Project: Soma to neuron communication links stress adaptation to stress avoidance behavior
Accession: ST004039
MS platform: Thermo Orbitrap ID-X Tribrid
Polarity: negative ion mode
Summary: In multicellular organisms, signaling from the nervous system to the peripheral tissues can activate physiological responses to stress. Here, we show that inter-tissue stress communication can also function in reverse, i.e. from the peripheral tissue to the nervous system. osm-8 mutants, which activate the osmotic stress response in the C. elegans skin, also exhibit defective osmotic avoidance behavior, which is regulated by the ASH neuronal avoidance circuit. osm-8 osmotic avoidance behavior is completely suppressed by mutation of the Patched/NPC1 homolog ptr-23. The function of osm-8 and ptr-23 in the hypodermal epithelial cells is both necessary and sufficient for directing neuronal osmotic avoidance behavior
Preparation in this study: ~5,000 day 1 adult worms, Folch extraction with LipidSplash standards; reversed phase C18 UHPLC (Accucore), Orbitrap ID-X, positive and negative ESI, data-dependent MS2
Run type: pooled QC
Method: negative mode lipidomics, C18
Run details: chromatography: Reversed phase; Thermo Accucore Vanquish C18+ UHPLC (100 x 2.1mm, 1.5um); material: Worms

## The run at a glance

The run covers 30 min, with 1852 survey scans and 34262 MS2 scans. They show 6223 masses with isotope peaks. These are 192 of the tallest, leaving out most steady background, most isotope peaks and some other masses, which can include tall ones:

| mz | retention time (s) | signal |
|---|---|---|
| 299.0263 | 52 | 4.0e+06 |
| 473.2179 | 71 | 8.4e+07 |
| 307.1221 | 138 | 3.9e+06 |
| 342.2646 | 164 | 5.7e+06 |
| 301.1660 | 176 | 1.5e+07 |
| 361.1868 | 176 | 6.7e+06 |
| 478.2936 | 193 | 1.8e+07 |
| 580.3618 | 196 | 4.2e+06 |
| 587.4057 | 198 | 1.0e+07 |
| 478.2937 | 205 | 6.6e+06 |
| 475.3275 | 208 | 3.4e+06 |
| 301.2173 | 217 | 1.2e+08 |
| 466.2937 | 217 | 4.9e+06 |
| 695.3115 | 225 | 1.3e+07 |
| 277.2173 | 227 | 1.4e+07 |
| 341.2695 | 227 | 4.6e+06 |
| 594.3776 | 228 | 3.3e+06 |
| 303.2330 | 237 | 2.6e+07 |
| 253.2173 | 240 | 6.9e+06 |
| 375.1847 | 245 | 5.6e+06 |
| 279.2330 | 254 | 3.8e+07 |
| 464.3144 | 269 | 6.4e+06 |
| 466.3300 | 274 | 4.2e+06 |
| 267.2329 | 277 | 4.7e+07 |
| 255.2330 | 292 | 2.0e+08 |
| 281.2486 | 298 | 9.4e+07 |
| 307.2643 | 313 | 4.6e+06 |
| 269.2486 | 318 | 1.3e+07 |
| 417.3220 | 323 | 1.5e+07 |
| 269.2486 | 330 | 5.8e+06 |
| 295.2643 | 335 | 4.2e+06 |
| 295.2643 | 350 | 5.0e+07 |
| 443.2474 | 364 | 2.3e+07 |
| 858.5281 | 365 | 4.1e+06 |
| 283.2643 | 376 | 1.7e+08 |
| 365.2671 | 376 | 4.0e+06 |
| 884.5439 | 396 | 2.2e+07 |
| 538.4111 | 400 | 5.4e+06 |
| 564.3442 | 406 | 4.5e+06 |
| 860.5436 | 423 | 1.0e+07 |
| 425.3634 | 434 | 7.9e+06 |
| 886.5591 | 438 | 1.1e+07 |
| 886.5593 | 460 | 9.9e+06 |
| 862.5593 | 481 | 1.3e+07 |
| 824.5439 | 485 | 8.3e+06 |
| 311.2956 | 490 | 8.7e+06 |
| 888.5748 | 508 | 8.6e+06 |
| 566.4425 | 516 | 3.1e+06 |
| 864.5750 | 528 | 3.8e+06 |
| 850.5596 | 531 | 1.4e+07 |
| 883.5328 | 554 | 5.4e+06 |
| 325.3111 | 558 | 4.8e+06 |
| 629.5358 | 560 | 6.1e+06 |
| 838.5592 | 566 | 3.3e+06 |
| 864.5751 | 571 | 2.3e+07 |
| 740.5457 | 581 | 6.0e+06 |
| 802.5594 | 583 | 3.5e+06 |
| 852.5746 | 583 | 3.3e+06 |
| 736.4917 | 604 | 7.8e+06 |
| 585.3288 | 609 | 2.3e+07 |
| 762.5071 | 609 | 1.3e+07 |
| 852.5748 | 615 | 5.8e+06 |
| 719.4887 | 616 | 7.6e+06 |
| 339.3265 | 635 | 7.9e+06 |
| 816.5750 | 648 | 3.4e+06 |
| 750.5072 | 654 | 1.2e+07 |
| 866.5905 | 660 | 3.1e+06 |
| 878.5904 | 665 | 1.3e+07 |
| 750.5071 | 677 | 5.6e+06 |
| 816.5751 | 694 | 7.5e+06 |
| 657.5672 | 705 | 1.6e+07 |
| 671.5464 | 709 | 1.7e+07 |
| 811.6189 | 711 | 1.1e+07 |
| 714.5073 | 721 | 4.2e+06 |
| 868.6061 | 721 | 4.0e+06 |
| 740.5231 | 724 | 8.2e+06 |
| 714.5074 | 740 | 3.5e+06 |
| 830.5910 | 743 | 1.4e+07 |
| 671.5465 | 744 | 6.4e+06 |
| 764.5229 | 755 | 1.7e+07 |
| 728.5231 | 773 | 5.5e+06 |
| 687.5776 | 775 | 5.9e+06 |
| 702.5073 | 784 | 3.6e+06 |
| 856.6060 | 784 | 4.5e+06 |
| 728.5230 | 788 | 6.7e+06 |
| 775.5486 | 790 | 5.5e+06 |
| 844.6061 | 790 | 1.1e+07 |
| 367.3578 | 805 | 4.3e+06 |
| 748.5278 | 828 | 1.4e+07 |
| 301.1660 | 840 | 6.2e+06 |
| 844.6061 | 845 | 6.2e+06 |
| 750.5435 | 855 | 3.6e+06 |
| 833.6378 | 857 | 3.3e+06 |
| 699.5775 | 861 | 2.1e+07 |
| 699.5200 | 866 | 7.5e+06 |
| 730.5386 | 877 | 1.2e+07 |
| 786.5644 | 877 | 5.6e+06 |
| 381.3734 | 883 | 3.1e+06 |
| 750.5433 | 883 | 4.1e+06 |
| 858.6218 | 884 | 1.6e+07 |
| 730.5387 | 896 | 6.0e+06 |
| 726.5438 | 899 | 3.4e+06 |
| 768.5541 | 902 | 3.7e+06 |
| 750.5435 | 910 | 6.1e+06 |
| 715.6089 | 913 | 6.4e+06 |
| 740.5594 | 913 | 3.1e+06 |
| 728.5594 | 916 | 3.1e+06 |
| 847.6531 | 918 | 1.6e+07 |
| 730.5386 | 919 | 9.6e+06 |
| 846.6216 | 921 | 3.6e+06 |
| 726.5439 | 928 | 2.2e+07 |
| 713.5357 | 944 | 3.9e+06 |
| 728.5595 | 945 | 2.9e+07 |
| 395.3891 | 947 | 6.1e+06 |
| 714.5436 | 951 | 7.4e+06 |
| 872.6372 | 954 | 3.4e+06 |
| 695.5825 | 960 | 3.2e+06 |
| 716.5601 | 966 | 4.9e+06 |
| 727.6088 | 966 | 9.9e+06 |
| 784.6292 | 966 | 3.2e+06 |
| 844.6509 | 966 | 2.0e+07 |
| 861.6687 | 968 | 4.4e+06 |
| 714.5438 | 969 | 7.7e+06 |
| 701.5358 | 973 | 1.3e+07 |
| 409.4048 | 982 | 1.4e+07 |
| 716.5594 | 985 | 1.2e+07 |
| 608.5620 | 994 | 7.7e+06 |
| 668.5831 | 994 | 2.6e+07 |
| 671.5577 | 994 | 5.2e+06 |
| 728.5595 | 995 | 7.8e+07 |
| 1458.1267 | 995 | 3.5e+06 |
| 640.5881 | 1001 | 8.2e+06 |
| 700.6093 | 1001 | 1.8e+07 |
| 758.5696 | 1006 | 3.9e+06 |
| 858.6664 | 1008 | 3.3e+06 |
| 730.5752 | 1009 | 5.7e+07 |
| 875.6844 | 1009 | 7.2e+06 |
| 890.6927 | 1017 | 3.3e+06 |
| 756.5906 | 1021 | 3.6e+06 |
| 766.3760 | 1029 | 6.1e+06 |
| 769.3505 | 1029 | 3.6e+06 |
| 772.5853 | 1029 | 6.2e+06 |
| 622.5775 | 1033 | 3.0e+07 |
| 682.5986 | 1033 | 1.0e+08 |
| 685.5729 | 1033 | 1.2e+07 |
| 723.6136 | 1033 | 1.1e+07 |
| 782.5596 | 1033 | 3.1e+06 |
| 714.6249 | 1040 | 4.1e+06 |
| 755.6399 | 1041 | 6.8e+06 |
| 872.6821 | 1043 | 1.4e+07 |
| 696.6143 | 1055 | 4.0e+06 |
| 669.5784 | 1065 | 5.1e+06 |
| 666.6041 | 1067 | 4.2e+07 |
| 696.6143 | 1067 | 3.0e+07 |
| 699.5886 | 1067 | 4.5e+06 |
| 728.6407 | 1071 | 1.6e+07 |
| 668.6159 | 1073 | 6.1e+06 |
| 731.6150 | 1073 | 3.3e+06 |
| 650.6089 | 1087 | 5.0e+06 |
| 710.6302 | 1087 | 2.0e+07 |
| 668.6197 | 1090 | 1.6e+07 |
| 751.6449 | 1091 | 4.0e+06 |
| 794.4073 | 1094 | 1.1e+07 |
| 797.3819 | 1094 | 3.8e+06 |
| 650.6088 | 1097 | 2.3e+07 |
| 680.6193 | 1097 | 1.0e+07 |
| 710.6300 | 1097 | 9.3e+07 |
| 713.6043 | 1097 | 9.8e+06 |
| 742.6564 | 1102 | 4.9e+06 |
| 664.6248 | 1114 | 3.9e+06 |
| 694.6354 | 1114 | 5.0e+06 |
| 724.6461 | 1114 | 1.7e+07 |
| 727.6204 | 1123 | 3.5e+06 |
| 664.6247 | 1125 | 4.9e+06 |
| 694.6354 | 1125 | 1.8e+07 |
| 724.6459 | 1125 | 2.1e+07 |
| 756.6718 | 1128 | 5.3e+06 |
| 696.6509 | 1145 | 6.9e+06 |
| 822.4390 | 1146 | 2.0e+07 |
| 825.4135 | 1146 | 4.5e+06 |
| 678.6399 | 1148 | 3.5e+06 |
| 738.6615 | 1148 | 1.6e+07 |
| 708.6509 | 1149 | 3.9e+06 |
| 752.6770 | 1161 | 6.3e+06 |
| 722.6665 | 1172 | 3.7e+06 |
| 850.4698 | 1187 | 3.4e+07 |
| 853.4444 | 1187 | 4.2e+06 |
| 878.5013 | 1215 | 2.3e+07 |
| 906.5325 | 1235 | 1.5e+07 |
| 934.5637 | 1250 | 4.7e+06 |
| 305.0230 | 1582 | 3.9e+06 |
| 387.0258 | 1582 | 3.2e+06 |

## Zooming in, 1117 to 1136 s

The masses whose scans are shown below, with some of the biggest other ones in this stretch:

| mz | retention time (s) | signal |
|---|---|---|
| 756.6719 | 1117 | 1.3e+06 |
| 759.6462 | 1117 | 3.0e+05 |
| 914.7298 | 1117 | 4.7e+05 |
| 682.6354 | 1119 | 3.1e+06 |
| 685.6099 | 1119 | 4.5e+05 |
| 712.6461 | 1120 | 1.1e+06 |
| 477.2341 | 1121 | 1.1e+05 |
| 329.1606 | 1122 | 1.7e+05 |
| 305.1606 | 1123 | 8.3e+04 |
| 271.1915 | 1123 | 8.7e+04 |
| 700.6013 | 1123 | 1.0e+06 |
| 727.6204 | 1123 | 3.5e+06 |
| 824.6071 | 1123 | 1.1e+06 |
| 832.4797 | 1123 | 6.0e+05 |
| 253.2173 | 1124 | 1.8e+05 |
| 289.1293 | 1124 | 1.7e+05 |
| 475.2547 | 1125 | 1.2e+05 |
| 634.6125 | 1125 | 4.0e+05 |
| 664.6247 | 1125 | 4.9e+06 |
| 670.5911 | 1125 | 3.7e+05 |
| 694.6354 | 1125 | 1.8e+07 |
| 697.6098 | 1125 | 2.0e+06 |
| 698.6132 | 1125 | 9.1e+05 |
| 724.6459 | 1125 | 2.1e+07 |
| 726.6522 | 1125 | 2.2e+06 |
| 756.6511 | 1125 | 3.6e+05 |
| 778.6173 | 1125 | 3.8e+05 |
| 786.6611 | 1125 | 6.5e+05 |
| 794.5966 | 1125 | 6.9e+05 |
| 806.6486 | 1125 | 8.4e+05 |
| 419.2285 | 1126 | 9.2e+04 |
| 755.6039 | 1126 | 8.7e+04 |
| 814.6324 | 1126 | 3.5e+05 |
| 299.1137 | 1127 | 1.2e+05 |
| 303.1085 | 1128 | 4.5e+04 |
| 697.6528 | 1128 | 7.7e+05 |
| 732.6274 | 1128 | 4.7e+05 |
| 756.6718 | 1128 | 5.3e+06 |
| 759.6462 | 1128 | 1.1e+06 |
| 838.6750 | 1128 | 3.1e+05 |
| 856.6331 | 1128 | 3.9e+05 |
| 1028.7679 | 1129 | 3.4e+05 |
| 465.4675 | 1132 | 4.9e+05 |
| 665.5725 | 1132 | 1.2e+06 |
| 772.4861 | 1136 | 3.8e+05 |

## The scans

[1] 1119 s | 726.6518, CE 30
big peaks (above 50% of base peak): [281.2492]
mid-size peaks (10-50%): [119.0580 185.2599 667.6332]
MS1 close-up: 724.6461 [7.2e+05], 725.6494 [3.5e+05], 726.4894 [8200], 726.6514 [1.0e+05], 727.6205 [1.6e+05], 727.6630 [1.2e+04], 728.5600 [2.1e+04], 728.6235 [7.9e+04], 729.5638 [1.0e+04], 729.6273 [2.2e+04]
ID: A weak lead: Cer 42:1;O3, C42H83NO4, [M+CH3COO]-. The selected precursor is its M+2 isotope peak. Estimated probability 0.70.

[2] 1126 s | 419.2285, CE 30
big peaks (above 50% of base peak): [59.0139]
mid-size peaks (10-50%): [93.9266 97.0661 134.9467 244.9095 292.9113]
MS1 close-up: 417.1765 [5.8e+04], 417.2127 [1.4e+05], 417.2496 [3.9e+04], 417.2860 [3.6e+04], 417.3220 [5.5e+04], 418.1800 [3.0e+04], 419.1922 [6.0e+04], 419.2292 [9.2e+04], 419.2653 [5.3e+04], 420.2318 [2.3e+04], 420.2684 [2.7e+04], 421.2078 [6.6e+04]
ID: Tentative composition C20H35O9-. A better scan would help confirm this. Some main peaks are unassigned, so the spectrum may be mixed. The spectrum may be mixed.

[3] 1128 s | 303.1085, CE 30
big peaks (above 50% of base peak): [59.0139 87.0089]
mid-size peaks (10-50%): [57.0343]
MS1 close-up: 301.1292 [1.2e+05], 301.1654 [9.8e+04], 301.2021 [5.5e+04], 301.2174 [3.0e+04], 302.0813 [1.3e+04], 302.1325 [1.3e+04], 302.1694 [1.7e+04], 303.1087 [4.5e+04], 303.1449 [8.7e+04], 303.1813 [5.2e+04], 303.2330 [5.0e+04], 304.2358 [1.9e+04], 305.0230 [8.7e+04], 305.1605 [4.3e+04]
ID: Tentative composition C13H19O8-. Estimated probability 0.62. The spectrum may be mixed.
Peak assignments: 57.0343 C3H5O-; 59.0139 C2H3O2-; 87.0089 C3H3O3-

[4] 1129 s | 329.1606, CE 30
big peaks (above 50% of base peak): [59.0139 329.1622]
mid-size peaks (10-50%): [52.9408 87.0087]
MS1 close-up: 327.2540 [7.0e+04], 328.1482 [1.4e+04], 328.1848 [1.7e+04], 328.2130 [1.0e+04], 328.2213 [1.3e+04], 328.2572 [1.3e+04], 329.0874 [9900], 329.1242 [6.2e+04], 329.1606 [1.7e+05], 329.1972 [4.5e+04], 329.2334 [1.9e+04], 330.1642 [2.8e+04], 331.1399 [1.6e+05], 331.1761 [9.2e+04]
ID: Tentative composition C16H25O7-. Estimated probability 0.72.
Peak assignments: 59.0139 C2H3O2-; 87.0087 C3H3O3-; 329.1622 precursor

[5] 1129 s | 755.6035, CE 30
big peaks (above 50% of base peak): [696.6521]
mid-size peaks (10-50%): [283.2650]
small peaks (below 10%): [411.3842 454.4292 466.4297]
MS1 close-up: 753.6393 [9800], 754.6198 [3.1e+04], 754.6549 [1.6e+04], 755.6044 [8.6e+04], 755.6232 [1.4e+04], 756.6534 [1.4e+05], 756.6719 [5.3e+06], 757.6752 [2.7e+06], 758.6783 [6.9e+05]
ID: Tentative composition C44H83O9-. A better scan would help confirm this. Some main peaks are unassigned, so the spectrum may be mixed.

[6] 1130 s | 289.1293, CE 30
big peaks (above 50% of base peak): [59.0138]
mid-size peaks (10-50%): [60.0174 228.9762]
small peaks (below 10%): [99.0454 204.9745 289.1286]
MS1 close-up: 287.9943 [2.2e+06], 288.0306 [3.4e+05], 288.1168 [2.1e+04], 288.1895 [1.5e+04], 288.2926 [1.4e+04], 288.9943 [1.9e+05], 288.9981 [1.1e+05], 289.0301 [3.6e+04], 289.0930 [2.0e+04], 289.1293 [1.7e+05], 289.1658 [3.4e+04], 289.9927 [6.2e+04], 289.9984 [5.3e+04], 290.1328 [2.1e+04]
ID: Tentative composition C13H21O7-. A better scan would help confirm this. Estimated probability 0.79. The spectrum may be mixed.
Peak assignments: 59.0138 C2H3O2-; 99.0454 C5H7O2-; 289.1286 precursor

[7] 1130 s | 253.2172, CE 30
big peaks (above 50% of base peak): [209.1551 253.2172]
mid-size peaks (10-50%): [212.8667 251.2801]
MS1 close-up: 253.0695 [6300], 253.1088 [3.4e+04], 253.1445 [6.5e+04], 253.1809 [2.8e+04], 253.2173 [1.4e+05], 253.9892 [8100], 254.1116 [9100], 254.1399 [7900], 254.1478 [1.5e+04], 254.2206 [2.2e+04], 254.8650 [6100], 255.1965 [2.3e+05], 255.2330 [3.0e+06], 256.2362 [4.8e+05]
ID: C16H29O2-; most likely C16H30O2 as [M-H]-. No structure assigned. Estimated probability 0.73.
Peak assignments: 209.1551 C13H21O2-; 253.2172 precursor

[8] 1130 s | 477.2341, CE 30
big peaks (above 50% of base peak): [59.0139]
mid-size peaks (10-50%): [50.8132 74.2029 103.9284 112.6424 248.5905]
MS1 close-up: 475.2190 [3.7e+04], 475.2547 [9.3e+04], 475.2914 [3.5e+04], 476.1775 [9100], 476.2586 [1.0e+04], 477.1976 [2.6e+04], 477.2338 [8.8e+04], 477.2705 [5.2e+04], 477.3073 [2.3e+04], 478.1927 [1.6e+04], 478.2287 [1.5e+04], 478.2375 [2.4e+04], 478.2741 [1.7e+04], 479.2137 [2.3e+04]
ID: Tentative composition C22H37O11-. A better scan would help confirm this. Some main peaks are unassigned, so the spectrum may be mixed. The spectrum may be mixed.

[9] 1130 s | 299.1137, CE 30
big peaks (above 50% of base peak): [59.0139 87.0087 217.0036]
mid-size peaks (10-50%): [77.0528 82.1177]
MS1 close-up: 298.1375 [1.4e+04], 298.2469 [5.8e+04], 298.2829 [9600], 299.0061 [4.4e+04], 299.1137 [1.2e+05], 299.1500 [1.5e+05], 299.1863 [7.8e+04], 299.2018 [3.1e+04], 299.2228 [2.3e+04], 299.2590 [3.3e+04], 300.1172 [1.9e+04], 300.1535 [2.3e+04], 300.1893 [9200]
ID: Tentative composition C14H19O7-. A better scan would help confirm this. The spectrum may be mixed.

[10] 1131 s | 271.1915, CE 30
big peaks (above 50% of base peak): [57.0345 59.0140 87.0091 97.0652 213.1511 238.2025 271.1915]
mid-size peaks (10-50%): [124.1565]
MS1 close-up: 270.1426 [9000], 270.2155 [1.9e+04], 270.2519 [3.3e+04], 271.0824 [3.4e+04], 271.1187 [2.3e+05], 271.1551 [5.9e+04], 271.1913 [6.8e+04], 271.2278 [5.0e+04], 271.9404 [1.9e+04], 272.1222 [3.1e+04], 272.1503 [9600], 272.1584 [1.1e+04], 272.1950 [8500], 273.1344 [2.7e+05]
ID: The ion is C15H27O4-. A better scan would help confirm this. Estimated probability 0.98. The spectrum may be mixed.
Peak assignments: 57.0345 C3H5O-; 59.0140 C2H3O2-; 87.0091 C3H3O3-; 97.0652 C6H9O-; 271.1915 precursor

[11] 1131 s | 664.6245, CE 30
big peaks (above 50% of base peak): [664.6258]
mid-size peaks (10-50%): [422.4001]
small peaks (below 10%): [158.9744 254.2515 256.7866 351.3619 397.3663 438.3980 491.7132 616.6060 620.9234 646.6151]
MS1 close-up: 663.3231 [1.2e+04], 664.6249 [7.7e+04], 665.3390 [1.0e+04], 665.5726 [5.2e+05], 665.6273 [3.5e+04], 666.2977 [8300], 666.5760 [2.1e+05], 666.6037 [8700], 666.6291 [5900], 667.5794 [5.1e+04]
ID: The ion is C42H82NO4-. A better scan would help confirm this.

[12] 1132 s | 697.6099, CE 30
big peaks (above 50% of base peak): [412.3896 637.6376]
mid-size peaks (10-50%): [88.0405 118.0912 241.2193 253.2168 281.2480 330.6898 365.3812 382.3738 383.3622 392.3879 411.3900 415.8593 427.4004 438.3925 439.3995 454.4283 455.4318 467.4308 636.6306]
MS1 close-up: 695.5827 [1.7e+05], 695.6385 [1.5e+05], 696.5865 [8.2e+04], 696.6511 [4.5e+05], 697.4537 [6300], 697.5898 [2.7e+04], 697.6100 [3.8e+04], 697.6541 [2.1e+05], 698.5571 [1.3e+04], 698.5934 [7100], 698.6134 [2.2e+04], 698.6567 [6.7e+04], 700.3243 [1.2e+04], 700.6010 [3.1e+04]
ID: Reads as inorganic or metal-containing ion. A better scan would help confirm this. Estimated probability 0.78. The spectrum may be mixed.

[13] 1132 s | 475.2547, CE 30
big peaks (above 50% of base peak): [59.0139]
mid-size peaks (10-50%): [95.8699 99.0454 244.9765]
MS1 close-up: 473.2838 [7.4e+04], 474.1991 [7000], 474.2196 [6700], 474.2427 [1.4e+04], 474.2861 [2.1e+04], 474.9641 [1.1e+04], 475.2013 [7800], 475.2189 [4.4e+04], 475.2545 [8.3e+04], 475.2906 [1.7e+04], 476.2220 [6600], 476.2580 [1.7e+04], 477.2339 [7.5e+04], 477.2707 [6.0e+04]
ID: Tentative composition C23H39O10-. This ion alone may not settle the call. Estimated probability 0.74.
Peak assignments: 59.0139 C2H3O2-; 99.0454 C5H7O2-

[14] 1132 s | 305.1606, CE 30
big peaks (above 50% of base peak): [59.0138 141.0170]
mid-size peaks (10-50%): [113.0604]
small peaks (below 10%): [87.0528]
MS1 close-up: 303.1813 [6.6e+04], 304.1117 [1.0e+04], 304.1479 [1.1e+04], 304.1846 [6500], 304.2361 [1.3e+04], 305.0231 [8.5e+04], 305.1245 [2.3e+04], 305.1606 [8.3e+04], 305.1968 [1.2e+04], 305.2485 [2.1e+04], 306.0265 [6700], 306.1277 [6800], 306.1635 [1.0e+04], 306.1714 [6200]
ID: The ion is C14H25O7-. This ion alone may not settle the call. Estimated probability 0.97. The spectrum may be mixed.
Peak assignments: 59.0138 C2H3O2-; 113.0604 C6H9O2-

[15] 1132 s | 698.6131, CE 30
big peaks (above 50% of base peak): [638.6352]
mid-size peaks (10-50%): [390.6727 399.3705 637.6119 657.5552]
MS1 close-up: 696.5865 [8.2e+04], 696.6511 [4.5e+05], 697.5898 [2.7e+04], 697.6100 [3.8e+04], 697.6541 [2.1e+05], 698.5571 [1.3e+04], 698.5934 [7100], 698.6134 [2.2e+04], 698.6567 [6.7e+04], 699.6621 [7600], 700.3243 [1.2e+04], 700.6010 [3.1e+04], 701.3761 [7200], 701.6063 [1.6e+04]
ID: Reads as inorganic or metal-containing ion. Estimated probability 0.65. The spectrum may be mixed.

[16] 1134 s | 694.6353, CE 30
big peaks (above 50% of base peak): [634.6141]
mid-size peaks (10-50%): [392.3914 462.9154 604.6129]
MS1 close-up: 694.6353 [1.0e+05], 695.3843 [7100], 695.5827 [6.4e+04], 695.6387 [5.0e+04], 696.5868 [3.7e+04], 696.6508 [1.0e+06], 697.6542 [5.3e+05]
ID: [M+CH3COO]- of Cer 41:1;O2, C41H81NO3. Estimated probability 0.99.
Peak assignments: 634.6141 C41H80NO3-

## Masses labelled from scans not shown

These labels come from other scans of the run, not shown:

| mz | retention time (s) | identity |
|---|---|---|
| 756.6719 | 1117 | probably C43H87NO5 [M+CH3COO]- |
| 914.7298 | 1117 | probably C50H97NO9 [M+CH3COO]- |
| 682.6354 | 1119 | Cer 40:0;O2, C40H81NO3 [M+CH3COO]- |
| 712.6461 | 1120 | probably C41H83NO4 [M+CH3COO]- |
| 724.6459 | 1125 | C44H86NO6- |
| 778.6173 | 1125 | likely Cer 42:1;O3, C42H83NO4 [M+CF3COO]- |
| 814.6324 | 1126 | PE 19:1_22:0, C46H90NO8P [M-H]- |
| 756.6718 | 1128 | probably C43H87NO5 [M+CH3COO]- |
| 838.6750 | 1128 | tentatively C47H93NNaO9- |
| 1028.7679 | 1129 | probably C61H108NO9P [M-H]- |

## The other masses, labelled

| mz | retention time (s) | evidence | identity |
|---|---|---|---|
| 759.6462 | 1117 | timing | probably [M+NO3]- of the molecule that gives 756.6719 (C43H87NO5) |
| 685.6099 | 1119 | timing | probably [M+NO3]- of the molecule that gives 682.6354 (Cer 40:0;O2) |
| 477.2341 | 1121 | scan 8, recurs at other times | tentatively C22H37O11- (the spectrum may be mixed) (perhaps background, or a peak's tail) |
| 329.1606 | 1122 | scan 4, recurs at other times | tentatively C16H25O7- (perhaps background, or a peak's tail) |
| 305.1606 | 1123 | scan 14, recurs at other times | probably C14H25O7- (the spectrum may be mixed) (perhaps background, or a peak's tail) |
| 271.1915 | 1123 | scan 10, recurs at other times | probably C15H27O4- (the spectrum may be mixed) (perhaps background, or a peak's tail) |
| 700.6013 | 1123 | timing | probably [M+Cl]- of the molecule that gives 778.6173 (likely Cer 42:1;O3) |
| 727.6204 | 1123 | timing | probably [M+NO3]- of the molecule that gives 778.6173 (likely Cer 42:1;O3) |
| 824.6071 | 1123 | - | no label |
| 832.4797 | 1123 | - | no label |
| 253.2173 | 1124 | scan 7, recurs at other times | probably C16H30O2 [M-H]- (perhaps background, or a peak's tail) |
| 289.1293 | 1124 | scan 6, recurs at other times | tentatively C13H21O7- (the spectrum may be mixed) (perhaps background, or a peak's tail) |
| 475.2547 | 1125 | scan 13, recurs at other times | tentatively C23H39O10- (perhaps background, or a peak's tail) |
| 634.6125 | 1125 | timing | probably [M-H]- of the molecule that gives 694.6354 (Cer 41:1;O2) |
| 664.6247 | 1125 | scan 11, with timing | probably [M-H]- of the molecule that gives 778.6173 (likely Cer 42:1;O3) |
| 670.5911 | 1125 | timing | probably [M+Cl]- of the molecule that gives 694.6354 (Cer 41:1;O2) |
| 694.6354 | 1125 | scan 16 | Cer 41:1;O2, C41H81NO3 [M+CH3COO]- |
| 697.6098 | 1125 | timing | probably [M+NO3]- of the molecule that gives 694.6354 (Cer 41:1;O2) |
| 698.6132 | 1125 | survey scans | probably an isotope peak of 697.6098 |
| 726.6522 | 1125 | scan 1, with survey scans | probably an isotope peak of 724.6459 |
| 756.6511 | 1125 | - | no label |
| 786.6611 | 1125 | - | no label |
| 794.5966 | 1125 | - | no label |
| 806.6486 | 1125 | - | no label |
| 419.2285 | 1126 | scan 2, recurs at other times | tentatively C20H35O9- (the spectrum may be mixed) (perhaps background, or a peak's tail) |
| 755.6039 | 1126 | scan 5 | tentatively C44H83O9- (the spectrum may be mixed) |
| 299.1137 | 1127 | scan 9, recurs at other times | tentatively C14H19O7- (the spectrum may be mixed) (perhaps background, or a peak's tail) |
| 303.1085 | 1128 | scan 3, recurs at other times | tentatively C13H19O8- (the spectrum may be mixed) (perhaps background, or a peak's tail) |
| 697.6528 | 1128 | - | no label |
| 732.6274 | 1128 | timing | probably [M+Cl]- of the molecule that gives 756.6718 (C43H87NO5) |
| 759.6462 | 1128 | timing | probably [M+NO3]- of the molecule that gives 756.6718 (C43H87NO5) |
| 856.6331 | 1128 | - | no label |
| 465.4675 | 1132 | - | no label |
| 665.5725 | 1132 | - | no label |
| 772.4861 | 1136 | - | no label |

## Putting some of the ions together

- At 1117 s, 2 masses probably come from one molecule, C43H87NO5: 756.6719 [M+CH3COO]- and 759.6462 [M+NO3]-.
- At 1119 s, 2 masses probably come from one molecule, Cer 40:0;O2 (C40H81NO3): 682.6354 [M+CH3COO]- and 685.6099 [M+NO3]-.
- At 1125 s, 4 masses probably come from one molecule, Cer 41:1;O2 (C41H81NO3): 694.6354 [M+CH3COO]-, 634.6125 [M-H]-, 670.5911 [M+Cl]- and 697.6098 [M+NO3]-.
- At 1125 s, 4 masses probably come from one molecule, likely Cer 42:1;O3 (C42H83NO4): 778.6173 [M+CF3COO]-, 664.6247 [M-H]-, 700.6013 [M+Cl]- and 727.6204 [M+NO3]-.
- At 1128 s, 3 masses probably come from one molecule, C43H87NO5: 756.6718 [M+CH3COO]-, 732.6274 [M+Cl]- and 759.6462 [M+NO3]-.